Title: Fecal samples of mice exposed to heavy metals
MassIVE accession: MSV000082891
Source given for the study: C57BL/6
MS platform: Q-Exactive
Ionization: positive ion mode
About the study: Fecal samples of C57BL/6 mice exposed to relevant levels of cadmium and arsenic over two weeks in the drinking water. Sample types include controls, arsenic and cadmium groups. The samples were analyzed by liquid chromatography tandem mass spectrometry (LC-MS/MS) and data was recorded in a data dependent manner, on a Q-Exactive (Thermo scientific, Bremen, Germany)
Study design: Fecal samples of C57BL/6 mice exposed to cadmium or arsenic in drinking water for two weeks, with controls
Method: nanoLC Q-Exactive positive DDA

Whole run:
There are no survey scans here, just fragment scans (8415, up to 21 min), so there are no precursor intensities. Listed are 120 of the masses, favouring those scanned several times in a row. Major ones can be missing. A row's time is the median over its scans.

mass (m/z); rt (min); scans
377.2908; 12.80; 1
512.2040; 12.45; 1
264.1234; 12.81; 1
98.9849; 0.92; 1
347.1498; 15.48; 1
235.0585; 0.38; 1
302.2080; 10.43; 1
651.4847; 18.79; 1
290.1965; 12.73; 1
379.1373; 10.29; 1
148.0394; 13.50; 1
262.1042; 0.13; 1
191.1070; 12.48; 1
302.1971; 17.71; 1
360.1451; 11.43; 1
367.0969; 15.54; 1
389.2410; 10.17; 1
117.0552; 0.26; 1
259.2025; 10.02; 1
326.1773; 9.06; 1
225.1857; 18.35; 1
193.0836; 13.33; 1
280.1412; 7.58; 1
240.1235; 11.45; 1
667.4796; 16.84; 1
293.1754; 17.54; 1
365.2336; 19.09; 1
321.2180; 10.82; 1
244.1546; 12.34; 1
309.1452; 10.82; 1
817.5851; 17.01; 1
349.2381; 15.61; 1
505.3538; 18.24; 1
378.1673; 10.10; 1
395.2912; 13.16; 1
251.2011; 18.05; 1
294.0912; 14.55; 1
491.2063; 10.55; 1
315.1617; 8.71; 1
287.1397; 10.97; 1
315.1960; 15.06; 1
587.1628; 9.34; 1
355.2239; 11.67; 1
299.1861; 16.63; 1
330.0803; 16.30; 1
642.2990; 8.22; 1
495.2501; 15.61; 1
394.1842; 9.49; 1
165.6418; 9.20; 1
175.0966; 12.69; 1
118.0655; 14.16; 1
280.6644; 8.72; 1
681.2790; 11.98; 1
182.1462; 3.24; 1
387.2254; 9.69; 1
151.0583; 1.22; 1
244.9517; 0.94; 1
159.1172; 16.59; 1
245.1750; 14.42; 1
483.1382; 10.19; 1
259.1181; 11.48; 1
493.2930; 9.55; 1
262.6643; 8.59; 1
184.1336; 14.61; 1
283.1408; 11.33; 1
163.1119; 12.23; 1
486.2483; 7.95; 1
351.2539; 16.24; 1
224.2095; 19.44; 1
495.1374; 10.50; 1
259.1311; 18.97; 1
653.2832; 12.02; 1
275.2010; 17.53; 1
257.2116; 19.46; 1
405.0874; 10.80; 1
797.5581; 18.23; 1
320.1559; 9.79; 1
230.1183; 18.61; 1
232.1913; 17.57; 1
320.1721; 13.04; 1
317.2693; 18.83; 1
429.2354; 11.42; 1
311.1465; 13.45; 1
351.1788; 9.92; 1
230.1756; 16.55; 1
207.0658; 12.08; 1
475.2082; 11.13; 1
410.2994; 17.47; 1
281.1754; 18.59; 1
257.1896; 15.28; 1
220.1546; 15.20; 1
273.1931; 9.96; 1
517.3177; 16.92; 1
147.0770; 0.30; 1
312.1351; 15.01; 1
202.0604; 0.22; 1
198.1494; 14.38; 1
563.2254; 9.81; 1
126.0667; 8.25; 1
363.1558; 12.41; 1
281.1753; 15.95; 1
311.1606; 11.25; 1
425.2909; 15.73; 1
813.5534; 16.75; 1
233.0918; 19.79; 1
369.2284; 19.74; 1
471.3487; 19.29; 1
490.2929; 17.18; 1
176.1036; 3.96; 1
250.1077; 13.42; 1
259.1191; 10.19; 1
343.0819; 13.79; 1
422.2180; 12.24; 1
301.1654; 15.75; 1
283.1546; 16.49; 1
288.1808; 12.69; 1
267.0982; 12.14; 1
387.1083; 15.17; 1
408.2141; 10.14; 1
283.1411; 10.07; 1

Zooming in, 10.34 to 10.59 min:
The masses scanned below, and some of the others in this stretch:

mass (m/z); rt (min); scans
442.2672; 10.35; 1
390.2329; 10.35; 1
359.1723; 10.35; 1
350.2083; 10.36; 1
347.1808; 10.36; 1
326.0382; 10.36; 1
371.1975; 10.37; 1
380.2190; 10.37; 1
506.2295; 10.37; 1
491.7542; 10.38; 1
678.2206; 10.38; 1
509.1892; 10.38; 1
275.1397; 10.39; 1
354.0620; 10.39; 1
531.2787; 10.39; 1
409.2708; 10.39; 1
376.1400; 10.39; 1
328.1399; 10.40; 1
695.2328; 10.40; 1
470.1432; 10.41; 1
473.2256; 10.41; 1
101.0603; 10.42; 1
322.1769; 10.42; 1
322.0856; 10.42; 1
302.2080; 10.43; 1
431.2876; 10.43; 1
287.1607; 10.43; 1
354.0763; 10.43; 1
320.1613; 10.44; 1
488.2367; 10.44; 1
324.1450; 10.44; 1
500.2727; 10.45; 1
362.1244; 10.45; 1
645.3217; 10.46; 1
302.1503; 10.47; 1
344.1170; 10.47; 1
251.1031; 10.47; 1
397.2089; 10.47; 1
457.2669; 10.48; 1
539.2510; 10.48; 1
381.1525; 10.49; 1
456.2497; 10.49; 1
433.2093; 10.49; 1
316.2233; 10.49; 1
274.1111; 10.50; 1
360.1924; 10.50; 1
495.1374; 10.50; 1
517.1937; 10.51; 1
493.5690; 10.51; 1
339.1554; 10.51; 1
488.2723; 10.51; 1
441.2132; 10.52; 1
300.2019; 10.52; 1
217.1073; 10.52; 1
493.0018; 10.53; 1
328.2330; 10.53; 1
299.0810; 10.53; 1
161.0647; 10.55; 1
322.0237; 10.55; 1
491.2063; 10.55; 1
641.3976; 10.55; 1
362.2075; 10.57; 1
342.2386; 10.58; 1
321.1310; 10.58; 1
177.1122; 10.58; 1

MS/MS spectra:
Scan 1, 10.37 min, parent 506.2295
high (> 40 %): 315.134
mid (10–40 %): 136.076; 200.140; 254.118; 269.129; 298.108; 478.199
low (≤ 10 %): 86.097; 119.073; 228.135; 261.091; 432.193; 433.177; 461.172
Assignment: Mass differences fit C2H4 to 478.199. By mass alone: 86.097 C5H12N+.

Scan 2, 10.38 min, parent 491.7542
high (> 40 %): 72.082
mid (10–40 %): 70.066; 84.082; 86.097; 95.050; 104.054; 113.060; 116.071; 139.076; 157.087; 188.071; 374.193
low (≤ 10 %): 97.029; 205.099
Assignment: By mass alone: 157.087 C8H13O3+, 116.071 C5H10NO2+, 113.060 C6H9O2+, 97.029 C5H5O2+, 95.050 C6H7O+, 86.097 C5H12N+, 84.082 C5H10N+, 72.082 C4H10N+, 70.066 C4H8N+. Possible markers: 86.097 (leucine or isoleucine immonium), 84.082 (lysine or pipecolate immonium), 70.066 (proline immonium).

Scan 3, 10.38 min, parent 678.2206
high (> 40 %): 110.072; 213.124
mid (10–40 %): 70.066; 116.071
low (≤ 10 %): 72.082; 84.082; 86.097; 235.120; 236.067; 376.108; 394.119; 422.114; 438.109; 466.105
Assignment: By mass alone: 116.071 C5H10NO2+, 110.072 C5H8N3+, 70.066 C4H8N+. Possible markers: 110.072 (histidine immonium), 70.066 (proline immonium). Candidate ion formulas, none certain: C27H40N3O15S+, score 0.10.

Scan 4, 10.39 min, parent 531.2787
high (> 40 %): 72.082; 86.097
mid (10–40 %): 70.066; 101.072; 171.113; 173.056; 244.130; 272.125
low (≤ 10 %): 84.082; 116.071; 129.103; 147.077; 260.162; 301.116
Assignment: Ion C22H39N6O9+, likely [M+H]+ of C22H38N6O9; structure open. (p = 0.93). Likely class: Carboxylic acids and derivatives.
Annotated peaks:
70.066 C4H8N+
72.082 C4H10N+
84.082 C5H10N+
86.097 C5H12N+
101.072 C4H9N2O+
116.071 C5H10NO2+
129.103 C6H13N2O+
147.077 C5H11N2O3+
171.113 C8H15N2O2+
173.056 C6H9N2O4+
244.130 C10H18N3O4+
260.162 C11H22N3O4+
272.125 C11H18N3O5+
301.116 C11H17N4O6+

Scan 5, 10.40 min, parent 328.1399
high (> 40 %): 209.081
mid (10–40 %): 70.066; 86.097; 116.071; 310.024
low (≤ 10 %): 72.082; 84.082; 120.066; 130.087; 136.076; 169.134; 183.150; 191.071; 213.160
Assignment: The ion is C15H22NO7+. (p = 1.00).
Annotated peaks:
70.066 C4H8N+
72.082 C4H10N+
84.082 C5H10N+
86.097 C5H12N+
116.071 C5H10NO2+
120.066 C4H10NO3+
136.076 C8H10NO+ (loss of C7H12O6)
191.071 C11H11O3+ (loss of C4H11NO4)
209.081 C11H13O4+ (loss of C4H9NO3)

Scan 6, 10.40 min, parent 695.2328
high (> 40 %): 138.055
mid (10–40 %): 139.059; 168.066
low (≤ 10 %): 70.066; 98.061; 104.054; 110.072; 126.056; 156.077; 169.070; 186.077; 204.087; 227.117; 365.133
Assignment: By mass alone: 156.077 C6H10N3O2+, 126.056 C6H8NO2+, 70.066 C4H8N+.

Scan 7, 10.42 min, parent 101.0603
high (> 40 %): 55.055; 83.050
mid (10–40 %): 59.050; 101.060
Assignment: Ion C5H9O2+, likely [M+H]+ of C5H8O2; structure open. (p = 0.95). Likely class: Lactones.
Possible structures for C5H8O2 [M+H]+ (probability):
0.47 5-valerolactone, O=C1CCCCO1
0.09 pent-2-enoic acid, CCC=CC(=O)O
0.05 4-ethyloxetan-2-one, CCC1CC(=O)O1
0.39 none of these
Annotated peaks:
55.055 C4H7+ (loss of CH2O2)
59.050 C3H7O+ (loss of C2H2O)
83.050 C5H7O+ (loss of H2O)
101.060 precursor

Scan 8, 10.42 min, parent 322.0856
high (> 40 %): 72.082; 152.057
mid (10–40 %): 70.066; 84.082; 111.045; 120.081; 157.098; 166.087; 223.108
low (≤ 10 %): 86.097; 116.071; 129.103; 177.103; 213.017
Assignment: By mass alone: 120.081 C8H10N+, 116.071 C5H10NO2+, 111.045 C6H7O2+, 86.097 C5H12N+, 84.082 C5H10N+, 72.082 C4H10N+, 70.066 C4H8N+. Possible markers: 120.081 (phenylalanine immonium), 84.082 (lysine or pipecolate immonium).

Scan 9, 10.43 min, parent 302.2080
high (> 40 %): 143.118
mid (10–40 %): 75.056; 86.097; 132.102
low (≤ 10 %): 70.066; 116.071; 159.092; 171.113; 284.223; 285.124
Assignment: Ion C14H28N3O4+, likely [M+H]+ of C14H27N3O4; structure open. (p = 0.98).
Possible structures for C14H27N3O4 [M+H]+ (probability):
0.17 Gly-Ile-Ile, CCC(C)C(NC(=O)C(NC(=O)CN)C(C)CC)C(=O)O
0.05 Gly-Leu-Ile, CCC(C)C(NC(=O)C(CC(C)C)NC(=O)CN)C(=O)O
0.04 Gly-Ile-Leu, CCC(C)C(NC(=O)CN)C(=O)NC(CC(C)C)C(=O)O
0.74 none of these
Annotated peaks:
75.056 C2H7N2O+
86.097 C5H12N+
132.102 C6H14NO2+ (loss of C8H14N2O2)
143.118 C7H15N2O+ (loss of C7H13NO3)
159.092 C10H11N2+
171.113 C8H15N2O2+ (loss of C6H13NO2)

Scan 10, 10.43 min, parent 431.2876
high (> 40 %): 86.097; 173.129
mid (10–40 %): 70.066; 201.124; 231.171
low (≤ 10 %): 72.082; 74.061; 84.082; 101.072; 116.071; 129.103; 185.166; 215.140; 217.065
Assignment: Ion C20H39N4O6+, likely [M+H]+ of C20H38N4O6; structure open. (p = 0.93).
Annotated peaks:
70.066 C4H8N+
72.082 C4H10N+
84.082 C5H10N+
86.097 C5H12N+
101.072 C4H9N2O+
116.071 C5H10NO2+
173.129 C8H17N2O2+
185.166 C10H21N2O+
201.124 C9H17N2O3+
215.140 C10H19N2O3+
231.171 C11H23N2O3+

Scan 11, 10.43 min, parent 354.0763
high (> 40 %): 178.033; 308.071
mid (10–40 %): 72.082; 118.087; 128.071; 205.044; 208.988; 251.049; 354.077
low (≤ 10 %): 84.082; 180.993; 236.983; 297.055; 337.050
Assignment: Ion C14H16N3O6S+, likely [M+H]+ of C14H15N3O6S; structure open. (p = 0.95). Likely class: Carboxylic acids and derivatives.
Annotated peaks:
72.082 C4H10N+
84.082 C5H10N+
128.071 C6H10NO2+
178.033 C9H8NOS+ (loss of C5H8N2O5)
180.993 C3H5N2O5S+ (loss of C11H11NO)
205.044 C10H9N2OS+ (loss of C4H7NO5)
208.988 C4H5N2O6S+ (loss of C10H11N)
251.049 C11H11N2O3S+ (loss of C3H5NO3)
297.055 C12H13N2O5S+ (loss of C2H3NO)
308.071 C13H14N3O4S+ (loss of CH2O2)
337.050 C14H13N2O6S+ (loss of NH3)
354.077 precursor

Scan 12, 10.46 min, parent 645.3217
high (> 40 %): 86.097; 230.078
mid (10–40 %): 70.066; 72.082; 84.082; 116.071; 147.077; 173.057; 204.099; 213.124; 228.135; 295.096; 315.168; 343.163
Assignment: By mass alone: 173.057 C6H9N2O4+, 147.077 C5H11N2O3+, 116.071 C5H10NO2+, 86.097 C5H12N+, 84.082 C5H10N+, 72.082 C4H10N+, 70.066 C4H8N+. Possible markers: 86.097 (leucine or isoleucine immonium), 84.082 (lysine or pipecolate immonium), 70.066 (proline immonium).

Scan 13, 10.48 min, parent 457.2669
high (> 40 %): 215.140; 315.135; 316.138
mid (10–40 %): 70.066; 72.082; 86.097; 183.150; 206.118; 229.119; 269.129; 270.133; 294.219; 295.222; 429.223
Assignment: Ion C21H37N4O7+, likely [M+H]+ of C21H36N4O7; structure open. (p = 0.94).
Annotated peaks:
70.066 C4H8N+
72.082 C4H10N+
86.097 C5H12N+
183.150 C10H19N2O+
206.118 C12H16NO2+
215.140 C10H19N2O3+
229.119 C10H17N2O4+
270.133 C11H18N4O4+•
294.219 C16H28N3O2+ (loss of C5H9NO5)

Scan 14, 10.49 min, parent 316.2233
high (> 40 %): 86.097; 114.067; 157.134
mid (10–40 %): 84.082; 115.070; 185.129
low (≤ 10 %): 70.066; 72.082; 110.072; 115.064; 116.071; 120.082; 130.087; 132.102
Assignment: By mass alone: 157.134 C8H17N2O+, 114.067 C4H8N3O+, 86.097 C5H12N+, 84.082 C5H10N+, 70.066 C4H8N+. Possible markers: 86.097 (leucine or isoleucine immonium). Candidate ion formulas, none certain: C15H30N3O4+, score 0.25.

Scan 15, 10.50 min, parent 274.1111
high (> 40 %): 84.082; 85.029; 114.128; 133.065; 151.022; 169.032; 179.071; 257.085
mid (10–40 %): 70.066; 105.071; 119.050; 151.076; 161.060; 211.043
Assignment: Mass differences fit NH3 to 257.085. Candidate ion formulas, none certain: C12H20NO4S+, score 0.89. Under C12H20NO4S+: assigned ions: 257.085 C12H17O4S+, 211.043 C10H11O3S+, 179.071 C10H11O3+, 169.032 C8H9O2S+, 161.060 C10H9O2+, 151.076 C9H11O2+, 133.065 C9H9O+, 119.050 C8H7O+, 105.071 C8H9+, 85.029 C4H5O2+.

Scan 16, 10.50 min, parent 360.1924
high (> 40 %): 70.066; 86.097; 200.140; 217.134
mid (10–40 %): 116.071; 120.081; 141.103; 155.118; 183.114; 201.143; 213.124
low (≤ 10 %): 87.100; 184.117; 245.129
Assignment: [M+H]+ of C19H25N3O4; a weak lead is Phe-Pro-Pro, NC(Cc1ccccc1)C(=O)N1CCCC1C(=O)N1CCCC1C(=O)O or something close to it. (p = 0.67). Likely class: Polypeptides.
Annotated peaks:
70.066 C4H8N+
86.097 C5H12N+
116.071 C5H10NO2+
120.081 C8H10N+
141.103 C7H13N2O+
155.118 C8H15N2O+
183.114 C9H15N2O2+ (loss of C10H11NO2)
200.140 C9H18N3O2+ (loss of C10H8O2)
213.124 C10H17N2O3+ (loss of C9H9NO)
217.134 C13H17N2O+ (loss of C6H9NO3)
245.129 C14H17N2O2+ (loss of C5H9NO2)

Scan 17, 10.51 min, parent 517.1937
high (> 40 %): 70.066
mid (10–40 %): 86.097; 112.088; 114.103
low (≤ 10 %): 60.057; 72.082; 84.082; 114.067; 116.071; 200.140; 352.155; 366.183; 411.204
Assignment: By mass alone: 114.103 C5H12N3+, 112.088 C5H10N3+, 86.097 C5H12N+, 72.082 C4H10N+, 70.066 C4H8N+. Possible markers: 70.066 (proline immonium). Candidate ion formulas, none certain: C24H29N4O9+, score 0.08.

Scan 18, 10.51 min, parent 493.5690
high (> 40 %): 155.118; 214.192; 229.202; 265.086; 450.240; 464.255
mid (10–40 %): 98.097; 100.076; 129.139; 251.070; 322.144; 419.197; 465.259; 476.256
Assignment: By mass alone: 129.139 C7H17N2+, 100.076 C5H10NO+, 98.097 C6H12N+.

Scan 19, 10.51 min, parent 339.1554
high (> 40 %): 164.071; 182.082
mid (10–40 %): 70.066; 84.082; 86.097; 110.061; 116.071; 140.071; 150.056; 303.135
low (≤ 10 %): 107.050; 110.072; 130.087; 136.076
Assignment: The ion is C16H23N2O6+. (p = 0.97).
Annotated peaks:
70.066 C4H8N+
84.082 C5H10N+
86.097 C5H12N+
107.050 C7H7O+
110.061 C6H8NO+
116.071 C5H10NO2+
130.087 C6H12NO2+
136.076 C8H10NO+
140.071 C7H10NO2+ (loss of C9H13NO4)
150.056 C8H8NO2+ (loss of C8H15NO4)
164.071 C9H10NO2+ (loss of C7H13NO4)
182.082 C9H12NO3+ (loss of C7H11NO3)
303.135 C16H19N2O4+ (loss of 2 H2O)

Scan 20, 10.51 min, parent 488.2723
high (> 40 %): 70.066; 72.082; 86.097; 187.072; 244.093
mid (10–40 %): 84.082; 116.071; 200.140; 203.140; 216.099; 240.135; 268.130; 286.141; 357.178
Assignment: Ion C21H38N5O8+, likely [M+H]+ of C21H37N5O8; structure open. This scan alone may not settle the call. (p = 0.81).
Annotated peaks:
70.066 C4H8N+
72.082 C4H10N+
84.082 C5H10N+
86.097 C5H12N+
116.071 C5H10NO2+
187.072 C7H11N2O4+
200.140 C9H18N3O2+
203.140 C9H19N2O3+
216.099 C8H14N3O4+
240.135 C11H18N3O3+
244.093 C9H14N3O5+
268.130 C12H18N3O4+
286.141 C12H20N3O5+
357.178 C15H25N4O6+ (loss of C6H13NO2)

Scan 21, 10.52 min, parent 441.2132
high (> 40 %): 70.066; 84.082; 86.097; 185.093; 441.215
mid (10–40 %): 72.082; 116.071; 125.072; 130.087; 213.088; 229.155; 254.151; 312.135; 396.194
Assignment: Mass differences fit CH3NO to 396.194. By mass alone: 130.087 C6H12NO2+, 125.072 C6H9N2O+, 116.071 C5H10NO2+, 86.097 C5H12N+, 84.082 C5H10N+, 72.082 C4H10N+, 70.066 C4H8N+. Possible markers: 86.097 (leucine or isoleucine immonium), 84.082 (lysine or pipecolate immonium), 70.066 (proline immonium).

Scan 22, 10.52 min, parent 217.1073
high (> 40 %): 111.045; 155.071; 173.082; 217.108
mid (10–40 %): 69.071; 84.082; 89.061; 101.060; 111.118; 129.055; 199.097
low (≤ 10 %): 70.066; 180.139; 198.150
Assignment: Formula only (level 4): ion C10H17O5+; adduct uncertain.
Annotated peaks:
69.071 C5H9+ (loss of C5H8O5)
89.061 C4H9O2+ (loss of C6H8O3)
101.060 C5H9O2+ (loss of C5H8O3)
111.045 C6H7O2+ (loss of C4H10O3)
111.118 C8H15+ (loss of C2H2O5)
129.055 C6H9O3+ (loss of C4H8O2)
155.071 C8H11O3+ (loss of C2H6O2)
173.082 C8H13O4+ (loss of C2H4O)
199.097 C10H15O4+ (loss of H2O)
217.108 precursor

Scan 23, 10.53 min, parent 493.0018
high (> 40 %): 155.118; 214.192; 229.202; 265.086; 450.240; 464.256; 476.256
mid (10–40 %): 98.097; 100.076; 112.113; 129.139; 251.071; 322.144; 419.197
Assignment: By mass alone: 129.139 C7H17N2+, 112.113 C7H14N+, 100.076 C5H10NO+, 98.097 C6H12N+.

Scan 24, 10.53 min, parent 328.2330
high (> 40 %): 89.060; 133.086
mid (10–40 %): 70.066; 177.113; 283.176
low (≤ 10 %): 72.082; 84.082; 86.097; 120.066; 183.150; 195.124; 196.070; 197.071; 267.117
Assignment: Ion C14H34NO7+, likely [M+NH4]+ of C14H30O7; structure open. (p = 0.85). Likely class: Organooxygen compounds.
Possible structures for C14H30O7 [M+NH4]+ (probability):
0.35 CCOCCOCCOCCOCCOCCOCCO
0.65 none of these
Annotated peaks:
89.060 C4H9O2+
133.086 C6H13O3+
177.113 C8H17O4+
195.124 C8H19O5+ (loss of C6H15NO2)
283.176 C12H27O7+ (loss of C2H7N)

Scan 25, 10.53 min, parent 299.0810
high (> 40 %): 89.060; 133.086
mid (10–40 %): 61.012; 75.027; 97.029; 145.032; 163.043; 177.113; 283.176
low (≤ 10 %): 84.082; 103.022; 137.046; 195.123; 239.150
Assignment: [M+H]+ of C11H14N4O4S; probably 5'-Methylthioinosine, CSCC1OC(n2cnc3c(=O)[nH]cnc32)C(O)C1O or a near isomer. (p = 0.89). Likely class: 5'-deoxyribonucleosides.
Possible structures for C11H14N4O4S [M+H]+ (probability):
0.33 5'-Methylthioinosine, CSCC1OC(n2cnc3c(=O)[nH]cnc32)C(O)C1O
0.05 CSC1OC(Cn2cnc3c(=O)[nH]cnc32)C(O)C1O
0.62 none of these
Annotated peaks:
61.012 C2H5S+
75.027 C3H7S+
84.082 C5H10N+
89.060 C4H9O2+
97.029 C5H5O2+
103.022 C4H7OS+ (loss of C7H8N4O3)
137.046 C5H5N4O+ (loss of C6H10O3S)
145.032 C6H9O2S+ (loss of C5H6N4O2)
163.043 C6H11O3S+ (loss of C5H4N4O)

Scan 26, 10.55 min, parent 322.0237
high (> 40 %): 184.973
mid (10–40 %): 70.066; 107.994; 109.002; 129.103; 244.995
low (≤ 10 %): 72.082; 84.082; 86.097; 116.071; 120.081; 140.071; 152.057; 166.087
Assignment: By mass alone: 140.071 C7H10NO2+, 120.081 C8H10N+, 84.082 C5H10N+, 72.082 C4H10N+, 70.066 C4H8N+. Candidate ion formulas, none certain: C10H12NO9S+, score 0.25; C10H13F3KNO3P+, score 0.11.

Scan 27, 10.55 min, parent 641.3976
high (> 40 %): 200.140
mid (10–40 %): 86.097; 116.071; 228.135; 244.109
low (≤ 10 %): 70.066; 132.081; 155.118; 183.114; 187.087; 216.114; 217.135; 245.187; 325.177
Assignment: By mass alone: 116.071 C5H10NO2+, 86.097 C5H12N+, 70.066 C4H8N+. Possible markers: 86.097 (leucine or isoleucine immonium).

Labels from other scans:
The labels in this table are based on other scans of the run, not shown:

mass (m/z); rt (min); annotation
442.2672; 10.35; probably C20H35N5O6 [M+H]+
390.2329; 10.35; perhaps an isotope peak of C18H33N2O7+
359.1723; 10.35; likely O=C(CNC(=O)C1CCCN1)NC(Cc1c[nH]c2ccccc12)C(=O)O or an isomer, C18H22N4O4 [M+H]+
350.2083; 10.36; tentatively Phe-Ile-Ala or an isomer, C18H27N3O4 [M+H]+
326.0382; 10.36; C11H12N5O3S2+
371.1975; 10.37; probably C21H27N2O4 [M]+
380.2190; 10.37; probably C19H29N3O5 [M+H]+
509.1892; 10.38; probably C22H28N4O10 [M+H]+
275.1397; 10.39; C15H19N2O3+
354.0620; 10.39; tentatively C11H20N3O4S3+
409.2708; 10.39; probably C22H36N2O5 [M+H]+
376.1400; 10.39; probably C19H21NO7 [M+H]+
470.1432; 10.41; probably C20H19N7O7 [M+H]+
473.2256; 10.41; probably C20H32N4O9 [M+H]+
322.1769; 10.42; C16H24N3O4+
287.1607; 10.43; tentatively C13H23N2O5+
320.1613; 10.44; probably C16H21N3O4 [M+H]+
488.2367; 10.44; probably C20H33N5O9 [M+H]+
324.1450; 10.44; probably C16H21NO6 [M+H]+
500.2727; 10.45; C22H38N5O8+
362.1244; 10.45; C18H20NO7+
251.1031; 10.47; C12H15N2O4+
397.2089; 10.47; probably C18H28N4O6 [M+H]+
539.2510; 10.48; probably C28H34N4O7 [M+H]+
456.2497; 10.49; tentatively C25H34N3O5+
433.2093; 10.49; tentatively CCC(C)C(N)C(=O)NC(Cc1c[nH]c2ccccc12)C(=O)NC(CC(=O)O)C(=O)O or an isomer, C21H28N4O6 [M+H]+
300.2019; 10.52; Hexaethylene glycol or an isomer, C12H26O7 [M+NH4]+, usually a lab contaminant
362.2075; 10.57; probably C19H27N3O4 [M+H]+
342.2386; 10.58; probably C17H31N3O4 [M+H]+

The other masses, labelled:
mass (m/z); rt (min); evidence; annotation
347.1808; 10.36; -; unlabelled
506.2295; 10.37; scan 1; unlabelled
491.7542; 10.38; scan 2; unlabelled
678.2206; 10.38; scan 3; unlabelled
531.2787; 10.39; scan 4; probably C22H38N6O9 [M+H]+
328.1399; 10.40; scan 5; C15H22NO7+
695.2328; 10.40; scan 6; unlabelled
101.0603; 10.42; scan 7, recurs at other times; probably C5H8O2 [M+H]+ (perhaps background, or a peak's tail)
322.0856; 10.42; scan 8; unlabelled
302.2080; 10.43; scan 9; probably C14H27N3O4 [M+H]+
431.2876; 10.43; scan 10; probably C20H38N4O6 [M+H]+
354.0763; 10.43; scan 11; probably C14H15N3O6S [M+H]+
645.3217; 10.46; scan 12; unlabelled
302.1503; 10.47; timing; probably [M+H-H2O]+ of the molecule that gives 320.1613 (C16H21N3O4)
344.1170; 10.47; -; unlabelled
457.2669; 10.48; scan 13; probably C21H36N4O7 [M+H]+
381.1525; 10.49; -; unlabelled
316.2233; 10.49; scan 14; unlabelled
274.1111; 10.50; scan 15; unlabelled
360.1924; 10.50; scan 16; tentatively Phe-Pro-Pro or an isomer, C19H25N3O4 [M+H]+
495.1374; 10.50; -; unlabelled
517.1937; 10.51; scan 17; unlabelled
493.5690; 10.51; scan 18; unlabelled
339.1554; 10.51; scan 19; C16H23N2O6+
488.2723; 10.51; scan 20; probably C21H37N5O8 [M+H]+
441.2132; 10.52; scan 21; unlabelled
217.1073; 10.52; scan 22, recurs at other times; C10H17O5+ (perhaps background, or a peak's tail)
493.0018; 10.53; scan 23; unlabelled
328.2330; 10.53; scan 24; probably C14H30O7 [M+NH4]+
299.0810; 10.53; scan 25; likely 5'-Methylthioinosine or an isomer, C11H14N4O4S [M+H]+
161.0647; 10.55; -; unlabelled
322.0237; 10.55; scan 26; unlabelled
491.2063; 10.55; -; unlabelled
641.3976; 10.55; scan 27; unlabelled
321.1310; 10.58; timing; probably [M+K]+ of the molecule that gives 300.2019 (Hexaethylene glycol or an isomer), usually a lab contaminant
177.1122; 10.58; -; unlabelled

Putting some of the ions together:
- At 10.44 min, 2 masses probably come from one molecule, C16H21N3O4: 320.1613 [M+H]+ and 302.1503 [M+H-H2O]+.
- At 10.52 min, 2 masses probably come from one molecule, Hexaethylene glycol or an isomer (C12H26O7), usually a lab contaminant: 300.2019 [M+NH4]+ and 321.1310 [M+K]+.